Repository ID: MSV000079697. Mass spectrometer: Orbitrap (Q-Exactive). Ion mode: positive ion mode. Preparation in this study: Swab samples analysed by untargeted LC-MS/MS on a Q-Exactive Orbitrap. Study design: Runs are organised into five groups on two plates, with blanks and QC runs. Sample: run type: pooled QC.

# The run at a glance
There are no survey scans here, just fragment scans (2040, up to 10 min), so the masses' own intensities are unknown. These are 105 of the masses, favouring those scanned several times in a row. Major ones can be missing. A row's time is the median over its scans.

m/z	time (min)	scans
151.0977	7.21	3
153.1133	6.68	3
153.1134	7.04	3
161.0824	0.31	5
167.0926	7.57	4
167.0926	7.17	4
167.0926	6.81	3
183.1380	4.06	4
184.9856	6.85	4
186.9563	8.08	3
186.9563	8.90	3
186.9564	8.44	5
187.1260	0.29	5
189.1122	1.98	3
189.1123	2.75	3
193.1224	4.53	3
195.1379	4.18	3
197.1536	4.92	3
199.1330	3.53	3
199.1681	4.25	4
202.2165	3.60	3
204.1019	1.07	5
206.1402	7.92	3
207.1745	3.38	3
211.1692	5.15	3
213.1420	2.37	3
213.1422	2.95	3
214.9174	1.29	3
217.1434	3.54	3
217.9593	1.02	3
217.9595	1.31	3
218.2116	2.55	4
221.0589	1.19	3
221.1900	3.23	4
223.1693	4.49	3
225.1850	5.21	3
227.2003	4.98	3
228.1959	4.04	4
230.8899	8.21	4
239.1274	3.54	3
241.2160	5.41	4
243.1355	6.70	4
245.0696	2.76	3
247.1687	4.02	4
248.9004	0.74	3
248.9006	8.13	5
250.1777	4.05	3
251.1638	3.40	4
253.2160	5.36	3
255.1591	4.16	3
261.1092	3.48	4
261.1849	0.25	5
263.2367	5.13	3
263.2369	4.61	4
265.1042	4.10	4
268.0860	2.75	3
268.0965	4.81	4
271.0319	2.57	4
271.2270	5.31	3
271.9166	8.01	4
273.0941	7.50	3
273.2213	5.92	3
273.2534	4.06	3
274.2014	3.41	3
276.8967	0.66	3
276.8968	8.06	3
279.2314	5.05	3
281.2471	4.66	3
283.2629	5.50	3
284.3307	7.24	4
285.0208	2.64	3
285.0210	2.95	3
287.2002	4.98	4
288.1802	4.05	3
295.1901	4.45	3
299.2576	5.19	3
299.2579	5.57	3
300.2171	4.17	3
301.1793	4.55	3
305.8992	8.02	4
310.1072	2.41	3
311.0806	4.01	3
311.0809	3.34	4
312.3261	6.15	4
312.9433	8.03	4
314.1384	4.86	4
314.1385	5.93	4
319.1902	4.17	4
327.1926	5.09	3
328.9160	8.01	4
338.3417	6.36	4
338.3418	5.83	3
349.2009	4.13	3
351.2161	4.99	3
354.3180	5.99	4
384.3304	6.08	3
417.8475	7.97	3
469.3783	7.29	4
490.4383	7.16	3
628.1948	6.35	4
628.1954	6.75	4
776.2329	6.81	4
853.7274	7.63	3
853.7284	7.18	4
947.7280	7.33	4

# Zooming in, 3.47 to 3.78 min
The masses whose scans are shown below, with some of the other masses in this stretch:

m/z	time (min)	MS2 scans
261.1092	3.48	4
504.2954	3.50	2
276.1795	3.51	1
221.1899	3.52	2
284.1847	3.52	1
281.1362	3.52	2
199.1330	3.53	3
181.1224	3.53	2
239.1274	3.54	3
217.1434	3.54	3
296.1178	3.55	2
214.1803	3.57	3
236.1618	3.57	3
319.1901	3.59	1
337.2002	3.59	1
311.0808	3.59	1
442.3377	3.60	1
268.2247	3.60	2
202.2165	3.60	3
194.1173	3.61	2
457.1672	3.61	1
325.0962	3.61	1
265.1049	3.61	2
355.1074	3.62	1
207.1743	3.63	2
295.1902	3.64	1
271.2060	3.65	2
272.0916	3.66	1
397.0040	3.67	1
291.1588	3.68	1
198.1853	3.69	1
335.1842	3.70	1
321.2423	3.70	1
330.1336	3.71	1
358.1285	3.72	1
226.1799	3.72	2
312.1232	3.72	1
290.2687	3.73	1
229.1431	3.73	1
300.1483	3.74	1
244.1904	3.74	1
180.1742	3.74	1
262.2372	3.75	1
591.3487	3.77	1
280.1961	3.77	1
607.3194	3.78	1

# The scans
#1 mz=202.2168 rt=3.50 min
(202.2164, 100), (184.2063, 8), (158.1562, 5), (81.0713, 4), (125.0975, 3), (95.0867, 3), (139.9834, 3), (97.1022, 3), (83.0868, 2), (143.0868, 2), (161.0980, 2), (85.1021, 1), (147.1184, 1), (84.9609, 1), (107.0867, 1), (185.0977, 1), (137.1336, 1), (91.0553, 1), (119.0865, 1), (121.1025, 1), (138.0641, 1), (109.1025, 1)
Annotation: Ion formula probably C12H28NO+.

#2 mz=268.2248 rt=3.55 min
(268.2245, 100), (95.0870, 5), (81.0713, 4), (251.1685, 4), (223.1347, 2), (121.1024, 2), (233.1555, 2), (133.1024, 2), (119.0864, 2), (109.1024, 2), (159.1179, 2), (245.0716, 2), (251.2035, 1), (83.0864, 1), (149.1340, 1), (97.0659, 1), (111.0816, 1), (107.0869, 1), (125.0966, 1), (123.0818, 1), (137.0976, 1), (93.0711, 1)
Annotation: Ion formula C14H31NNaO2+; adduct and structure open. Another ion of the same compound would help confirm this.

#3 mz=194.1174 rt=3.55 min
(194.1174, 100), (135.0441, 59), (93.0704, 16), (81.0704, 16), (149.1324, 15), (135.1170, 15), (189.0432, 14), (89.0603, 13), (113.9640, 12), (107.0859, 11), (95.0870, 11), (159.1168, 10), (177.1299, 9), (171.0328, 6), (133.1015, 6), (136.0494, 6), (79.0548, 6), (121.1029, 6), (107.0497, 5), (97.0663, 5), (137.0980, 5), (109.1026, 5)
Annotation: Ion formula C11H16NO2+; adduct and structure open. (p = 0.99).
Peak formulas, by exact mass:
- m/z 194.1174 precursor
- m/z 135.1170 C10H15+ loss of CHNO2
- m/z 135.0441 C8H7O2+ loss of C3H9N
- m/z 133.1015 C10H13+ loss of CH3NO2
- m/z 107.0859 C8H11+ loss of C3H5NO2
- m/z 107.0497 C7H7O+ loss of C4H9NO
- m/z 93.0704 C7H9+ loss of C4H7NO2
- m/z 81.0704 C6H9+ loss of C5H7NO2
- m/z 79.0548 C6H7+ loss of C5H9NO2

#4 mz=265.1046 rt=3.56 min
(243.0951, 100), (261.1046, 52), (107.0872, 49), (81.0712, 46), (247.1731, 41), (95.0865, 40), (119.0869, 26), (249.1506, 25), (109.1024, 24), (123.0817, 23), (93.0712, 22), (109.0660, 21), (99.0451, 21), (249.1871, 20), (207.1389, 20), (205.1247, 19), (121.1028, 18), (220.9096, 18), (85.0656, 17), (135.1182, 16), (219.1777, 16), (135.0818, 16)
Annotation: By mass alone: 95.0865 C7H11+, 85.0656 C5H9O+.

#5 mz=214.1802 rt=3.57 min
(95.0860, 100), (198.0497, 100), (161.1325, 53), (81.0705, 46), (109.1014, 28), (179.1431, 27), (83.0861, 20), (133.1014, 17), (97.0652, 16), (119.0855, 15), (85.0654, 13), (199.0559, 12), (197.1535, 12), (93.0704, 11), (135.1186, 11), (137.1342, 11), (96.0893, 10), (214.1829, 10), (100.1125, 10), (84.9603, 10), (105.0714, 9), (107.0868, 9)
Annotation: Likely formula C12H20O2 ([M+NH4]+, ion C12H24NO2+). (p = 0.85).
Peak formulas, by exact mass:
- m/z 214.1829 precursor
- m/z 197.1535 C12H21O2+ loss of NH3
- m/z 179.1431 C12H19O+ loss of H2O + NH3
- m/z 161.1325 C12H17+ loss of 2 H2O + NH3
- m/z 133.1014 C10H13+
- m/z 119.0855 C9H11+
- m/z 109.1014 C8H13+ loss of C4H11NO2
- m/z 97.0652 C6H9O+ loss of C6H15NO
- m/z 95.0860 C7H11+ loss of C5H13NO2
- m/z 93.0704 C7H9+
- m/z 85.0654 C5H9O+ loss of C7H15NO
- m/z 83.0861 C6H11+ loss of C6H13NO2
- m/z 81.0705 C6H9+ loss of C6H15NO2

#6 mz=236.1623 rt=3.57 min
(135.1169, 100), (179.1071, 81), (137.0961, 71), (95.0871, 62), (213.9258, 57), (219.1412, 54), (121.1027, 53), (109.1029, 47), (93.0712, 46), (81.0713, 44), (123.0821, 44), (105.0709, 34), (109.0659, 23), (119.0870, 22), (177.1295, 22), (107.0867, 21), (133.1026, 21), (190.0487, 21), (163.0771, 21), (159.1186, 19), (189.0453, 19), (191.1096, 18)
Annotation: No confident match or formula.

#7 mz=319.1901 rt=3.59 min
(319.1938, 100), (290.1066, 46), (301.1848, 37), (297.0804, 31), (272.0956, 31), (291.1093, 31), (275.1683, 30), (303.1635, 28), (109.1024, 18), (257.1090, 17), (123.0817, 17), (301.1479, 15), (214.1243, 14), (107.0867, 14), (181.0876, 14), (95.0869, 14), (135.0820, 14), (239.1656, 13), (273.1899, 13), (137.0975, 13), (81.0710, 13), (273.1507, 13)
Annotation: No confident match or formula.

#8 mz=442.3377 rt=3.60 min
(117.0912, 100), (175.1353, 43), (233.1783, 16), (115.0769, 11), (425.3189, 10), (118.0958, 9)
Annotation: Ion formula C21H48NO8+; adduct and structure open. Another ion of the same compound would help confirm this. (p = 0.96).
Peak formulas, by exact mass:
- m/z 233.1783 C15H23NO+•
- m/z 175.1353 C12H17N+•
- m/z 117.0912 C6H13O2+

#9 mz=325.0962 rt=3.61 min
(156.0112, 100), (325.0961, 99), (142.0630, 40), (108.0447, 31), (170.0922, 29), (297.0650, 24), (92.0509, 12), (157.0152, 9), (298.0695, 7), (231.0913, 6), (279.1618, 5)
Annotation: Likely formula C13H16N4O4S ([M+H]+, ion C13H17N4O4S+). (p = 0.98). Likely class: Benzene and substituted derivatives.
Possible structures for C13H16N4O4S [M+H]+ (probability):
- CCOc1nc(NS(=O)(=O)c2ccc(N)cc2)cc(OC)n1 (in silico): 0.09
- CCOc1cc(NS(=O)(=O)c2ccc(N)cc2)nc(OC)n1 (in silico): 0.05
- CCOc1cc(OC)nc(NS(=O)(=O)c2ccc(N)cc2)n1 (in silico): 0.03
- not listed: 0.83
Peak formulas, by exact mass:
- m/z 325.0961 precursor
- m/z 297.0650 C11H13N4O4S+ loss of C2H4
- m/z 170.0922 C7H12N3O2+ loss of C6H5NO2S
- m/z 156.0112 C6H6NO2S+ loss of C7H11N3O2
- m/z 108.0447 C6H6NO+

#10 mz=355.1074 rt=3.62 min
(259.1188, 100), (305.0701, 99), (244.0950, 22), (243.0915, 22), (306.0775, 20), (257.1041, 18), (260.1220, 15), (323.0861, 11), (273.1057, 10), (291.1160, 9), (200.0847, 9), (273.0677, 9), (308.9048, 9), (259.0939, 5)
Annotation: Likely formula C14H18N4O5S ([M+H]+, ion C14H19N4O5S+). (p = 0.94).
Peak formulas, by exact mass:
- m/z 306.0775 C13H14N4O3S+•
- m/z 305.0701 C13H13N4O3S+
- m/z 259.1188 C13H15N4O2+ loss of CH4O3S
- m/z 257.1041 C13H13N4O2+
- m/z 244.0950 C12H12N4O2+•
- m/z 243.0915 C9H15N4O2S+ loss of C5H4O3

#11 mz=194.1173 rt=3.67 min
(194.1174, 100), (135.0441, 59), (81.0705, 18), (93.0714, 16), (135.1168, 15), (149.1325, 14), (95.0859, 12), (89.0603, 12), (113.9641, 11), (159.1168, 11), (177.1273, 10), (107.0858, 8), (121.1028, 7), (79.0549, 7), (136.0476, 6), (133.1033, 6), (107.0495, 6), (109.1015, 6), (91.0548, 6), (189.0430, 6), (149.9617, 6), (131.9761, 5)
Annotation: Ion formula C11H16NO2+; adduct and structure open. (p = 0.98).
Peak formulas, by exact mass:
- m/z 194.1174 precursor
- m/z 135.1168 C10H15+ loss of CHNO2
- m/z 135.0441 C8H7O2+ loss of C3H9N
- m/z 109.1015 C8H13+ loss of C3H3NO2
- m/z 107.0858 C8H11+ loss of C3H5NO2
- m/z 107.0495 C7H7O+ loss of C4H9NO
- m/z 95.0859 C7H11+ loss of C4H5NO2
- m/z 91.0548 C7H7+ loss of C4H9NO2
- m/z 81.0705 C6H9+ loss of C5H7NO2
- m/z 79.0549 C6H7+ loss of C5H9NO2

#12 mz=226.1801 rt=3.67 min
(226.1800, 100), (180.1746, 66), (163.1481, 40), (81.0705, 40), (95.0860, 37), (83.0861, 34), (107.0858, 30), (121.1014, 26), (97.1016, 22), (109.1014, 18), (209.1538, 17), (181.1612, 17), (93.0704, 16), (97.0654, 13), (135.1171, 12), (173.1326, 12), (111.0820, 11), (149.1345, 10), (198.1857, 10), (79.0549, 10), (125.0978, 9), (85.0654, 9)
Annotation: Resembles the [M+H-H2O]+ spectrum of Brassylic acid (O=C(O)CCCCCCCCCCCC(=O)O, m/z 227.1642); the precursor differs by +HN -O. (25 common, 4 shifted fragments) That gives C13H24NO2+. Likely change: O replaced by NH (such as acid to amide). The formula is firmer than the structure.
Peak formulas, by exact mass:
- m/z 226.1800 precursor
- m/z 209.1538 C13H21O2+ loss of NH3
- m/z 180.1746 C12H22N+ loss of CH2O2
- m/z 173.1326 C13H17+ loss of 2 H2O + NH3
- m/z 163.1481 C12H19+ loss of CH5NO2
- m/z 135.1171 C10H15+ loss of C3H9NO2
- m/z 109.1014 C8H13+ loss of C5H11NO2
- m/z 107.0858 C8H11+ loss of C5H13NO2
- m/z 97.1016 C7H13+ loss of C6H11NO2
- m/z 97.0654 C6H9O+ loss of C7H15NO
- m/z 95.0860 C7H11+ loss of C6H13NO2
- m/z 93.0704 C7H9+ loss of C6H15NO2
- m/z 85.0654 C5H9O+ loss of C8H15NO
- m/z 83.0861 C6H11+ loss of C7H13NO2
- m/z 81.0705 C6H9+ loss of C7H15NO2
- m/z 79.0549 C6H7+ loss of C7H17NO2

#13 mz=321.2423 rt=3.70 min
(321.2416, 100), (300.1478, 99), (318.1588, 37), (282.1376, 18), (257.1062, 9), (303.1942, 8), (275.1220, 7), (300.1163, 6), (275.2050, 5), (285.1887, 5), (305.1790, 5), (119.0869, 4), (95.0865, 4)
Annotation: Ion formula probably C20H33O3+. Much of the strong signal is not assigned to this ion.

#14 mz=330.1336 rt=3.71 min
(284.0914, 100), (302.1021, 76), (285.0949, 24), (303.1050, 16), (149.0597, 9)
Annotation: Likely formula C18H19NO5 ([M+H]+, ion C18H20NO5+). (p = 0.98).
Peak formulas, by exact mass:
- m/z 302.1021 C16H16NO5+ loss of C2H4
- m/z 284.0914 C16H14NO4+ loss of C2H6O
- m/z 149.0597 C9H9O2+ loss of C9H11NO3

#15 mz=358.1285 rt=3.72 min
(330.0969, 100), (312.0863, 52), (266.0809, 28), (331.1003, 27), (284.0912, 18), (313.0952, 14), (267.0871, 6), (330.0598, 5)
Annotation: Likely formula C19H19NO6 ([M+H]+, ion C19H20NO6+). (p = 0.87).
Possible structures for C19H19NO6 [M+H]+ (probability):
- CCOC(=O)c1cn2c(cc1=O)-c1cc3c(cc1CC2)OCC(O)CO3: 0.10
- not listed: 0.90
Peak formulas, by exact mass:
- m/z 330.0969 C17H16NO6+ loss of C2H4
- m/z 313.0952 C17H15NO5+•
- m/z 312.0863 C17H14NO5+ loss of C2H6O
- m/z 284.0912 C16H14NO4+ loss of C3H6O2
- m/z 266.0809 C16H12NO3+ loss of C3H8O3

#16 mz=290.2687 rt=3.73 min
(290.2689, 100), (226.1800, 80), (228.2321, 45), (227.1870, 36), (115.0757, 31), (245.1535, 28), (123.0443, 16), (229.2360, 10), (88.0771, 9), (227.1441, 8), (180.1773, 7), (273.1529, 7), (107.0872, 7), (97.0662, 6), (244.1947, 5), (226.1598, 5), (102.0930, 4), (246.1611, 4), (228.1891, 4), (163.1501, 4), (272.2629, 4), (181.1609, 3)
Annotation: Ion formula probably C16H36NO3+. Another ion of the same compound would help confirm this.

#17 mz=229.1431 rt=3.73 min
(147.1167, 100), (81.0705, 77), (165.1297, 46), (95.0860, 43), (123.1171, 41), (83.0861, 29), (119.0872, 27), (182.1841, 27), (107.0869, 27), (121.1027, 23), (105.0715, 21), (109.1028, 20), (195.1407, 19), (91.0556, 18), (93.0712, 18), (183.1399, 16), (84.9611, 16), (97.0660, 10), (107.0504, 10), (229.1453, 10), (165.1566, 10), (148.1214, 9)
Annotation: Ion formula C12H21O4+; adduct and structure open. (p = 1.00).
Peak formulas, by exact mass:
- m/z 229.1453 precursor
- m/z 147.1167 C11H15+
- m/z 123.1171 C9H15+ loss of C3H6O4
- m/z 107.0504 C7H7O+
- m/z 97.0660 C6H9O+ loss of C6H12O3
- m/z 95.0860 C7H11+ loss of C5H10O4
- m/z 83.0861 C6H11+ loss of C6H10O4
- m/z 81.0705 C6H9+ loss of C6H12O4

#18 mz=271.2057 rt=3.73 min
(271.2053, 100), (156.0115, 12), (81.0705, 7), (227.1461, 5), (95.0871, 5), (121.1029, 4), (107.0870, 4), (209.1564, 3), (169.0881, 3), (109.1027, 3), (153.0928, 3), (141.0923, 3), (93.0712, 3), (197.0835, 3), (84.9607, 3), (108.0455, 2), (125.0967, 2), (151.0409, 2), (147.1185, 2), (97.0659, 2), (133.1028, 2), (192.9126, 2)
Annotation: Ion formula probably C19H27O+. May be an in-source fragment.

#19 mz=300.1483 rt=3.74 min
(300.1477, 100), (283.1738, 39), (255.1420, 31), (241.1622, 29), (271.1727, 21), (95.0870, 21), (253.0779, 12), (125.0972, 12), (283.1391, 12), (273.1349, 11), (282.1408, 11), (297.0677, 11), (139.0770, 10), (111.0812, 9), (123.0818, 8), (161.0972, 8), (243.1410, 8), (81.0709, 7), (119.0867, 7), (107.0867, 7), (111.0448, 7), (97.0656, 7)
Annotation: By mass alone: 111.0812 C7H11O+, 111.0448 C6H7O2+, 97.0656 C6H9O+.

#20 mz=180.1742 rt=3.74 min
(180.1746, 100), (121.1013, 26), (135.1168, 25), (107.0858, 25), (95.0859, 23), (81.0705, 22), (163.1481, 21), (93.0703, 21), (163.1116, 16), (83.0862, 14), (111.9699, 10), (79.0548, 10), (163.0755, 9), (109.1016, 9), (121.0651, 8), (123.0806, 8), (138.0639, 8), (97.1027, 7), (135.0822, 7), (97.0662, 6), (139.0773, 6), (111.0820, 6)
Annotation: Ion formula C12H22N+; adduct and structure open. May be an in-source fragment. (p = 1.00).
Peak formulas, by exact mass:
- m/z 180.1746 precursor
- m/z 163.1481 C12H19+ loss of NH3
- m/z 135.1168 C10H15+ loss of C2H7N
- m/z 109.1016 C8H13+ loss of C4H9N
- m/z 107.0858 C8H11+ loss of C4H11N
- m/z 95.0859 C7H11+ loss of C5H11N
- m/z 93.0703 C7H9+ loss of C5H13N
- m/z 83.0862 C6H11+ loss of C6H11N
- m/z 81.0705 C6H9+ loss of C6H13N
- m/z 79.0548 C6H7+ loss of C6H15N

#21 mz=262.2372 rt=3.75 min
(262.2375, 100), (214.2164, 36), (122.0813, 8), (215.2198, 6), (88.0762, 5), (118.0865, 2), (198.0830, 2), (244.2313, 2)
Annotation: Ion formula probably C14H32NO3+. (p = 0.90). Likely class: Organonitrogen compounds. This scan alone may not settle the call.
Possible structures for C14H32NO3 [M]+ (probability):
- CCCCCCCCCC[N+](O)(CCO)CCO (in silico): 0.12
- not listed: 0.88
Peak formulas, by exact mass:
- m/z 262.2375 precursor
- m/z 214.2164 C13H28NO+ loss of CH4O2
- m/z 122.0813 C4H12NO3+ loss of C10H20
- m/z 118.0865 C5H12NO2+ loss of C9H20O
- m/z 88.0762 C4H10NO+ loss of C10H22O2

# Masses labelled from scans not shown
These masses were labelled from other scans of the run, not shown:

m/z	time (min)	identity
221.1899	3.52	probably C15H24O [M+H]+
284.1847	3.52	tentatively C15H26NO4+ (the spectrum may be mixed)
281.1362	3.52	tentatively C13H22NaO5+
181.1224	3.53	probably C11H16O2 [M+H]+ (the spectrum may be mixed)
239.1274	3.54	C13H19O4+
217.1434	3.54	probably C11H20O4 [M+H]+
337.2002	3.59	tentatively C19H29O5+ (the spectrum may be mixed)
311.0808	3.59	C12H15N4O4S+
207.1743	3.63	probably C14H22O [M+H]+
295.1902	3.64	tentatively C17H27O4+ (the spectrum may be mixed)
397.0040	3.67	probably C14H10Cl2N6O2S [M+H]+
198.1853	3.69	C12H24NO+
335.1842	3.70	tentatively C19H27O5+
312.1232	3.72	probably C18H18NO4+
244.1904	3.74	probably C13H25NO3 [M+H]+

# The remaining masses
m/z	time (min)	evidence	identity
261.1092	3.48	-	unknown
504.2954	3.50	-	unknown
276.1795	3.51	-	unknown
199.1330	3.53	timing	probably [M+H-H2O]+ of the molecule that gives 217.1434 (C11H20O4)
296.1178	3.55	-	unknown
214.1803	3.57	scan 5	probably C12H20O2 [M+NH4]+
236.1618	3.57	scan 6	unknown
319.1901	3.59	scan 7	unknown
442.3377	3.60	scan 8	probably C21H48NO8+
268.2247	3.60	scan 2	probably C14H31NNaO2+
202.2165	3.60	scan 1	tentatively C12H28NO+
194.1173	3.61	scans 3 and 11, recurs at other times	C11H16NO2+ (perhaps background, or a peak's tail)
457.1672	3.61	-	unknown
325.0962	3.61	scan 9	probably C13H16N4O4S [M+H]+
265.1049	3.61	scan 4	unknown
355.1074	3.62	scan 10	probably C14H18N4O5S [M+H]+
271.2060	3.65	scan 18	tentatively C19H27O+
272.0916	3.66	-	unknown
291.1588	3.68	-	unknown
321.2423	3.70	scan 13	tentatively C20H33O3+ (the spectrum may be mixed)
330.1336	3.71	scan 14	probably C18H19NO5 [M+H]+
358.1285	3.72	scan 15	probably C19H19NO6 [M+H]+
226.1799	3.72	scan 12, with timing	probably [M+H-H2O]+ of the molecule that gives 244.1904 (C13H25NO3)
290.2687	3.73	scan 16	tentatively C16H36NO3+
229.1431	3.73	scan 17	C12H21O4+
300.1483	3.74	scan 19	unknown
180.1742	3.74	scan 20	C12H22N+
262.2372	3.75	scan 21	tentatively C14H32NO3+
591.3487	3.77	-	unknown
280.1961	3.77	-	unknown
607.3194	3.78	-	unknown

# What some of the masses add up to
- At 3.54 min, 2 masses probably come from one molecule, C11H20O4: 217.1434 [M+H]+ and 199.1330 [M+H-H2O]+.
- At 3.74 min, 2 masses probably come from one molecule, C13H25NO3: 244.1904 [M+H]+ and 226.1799 [M+H-H2O]+.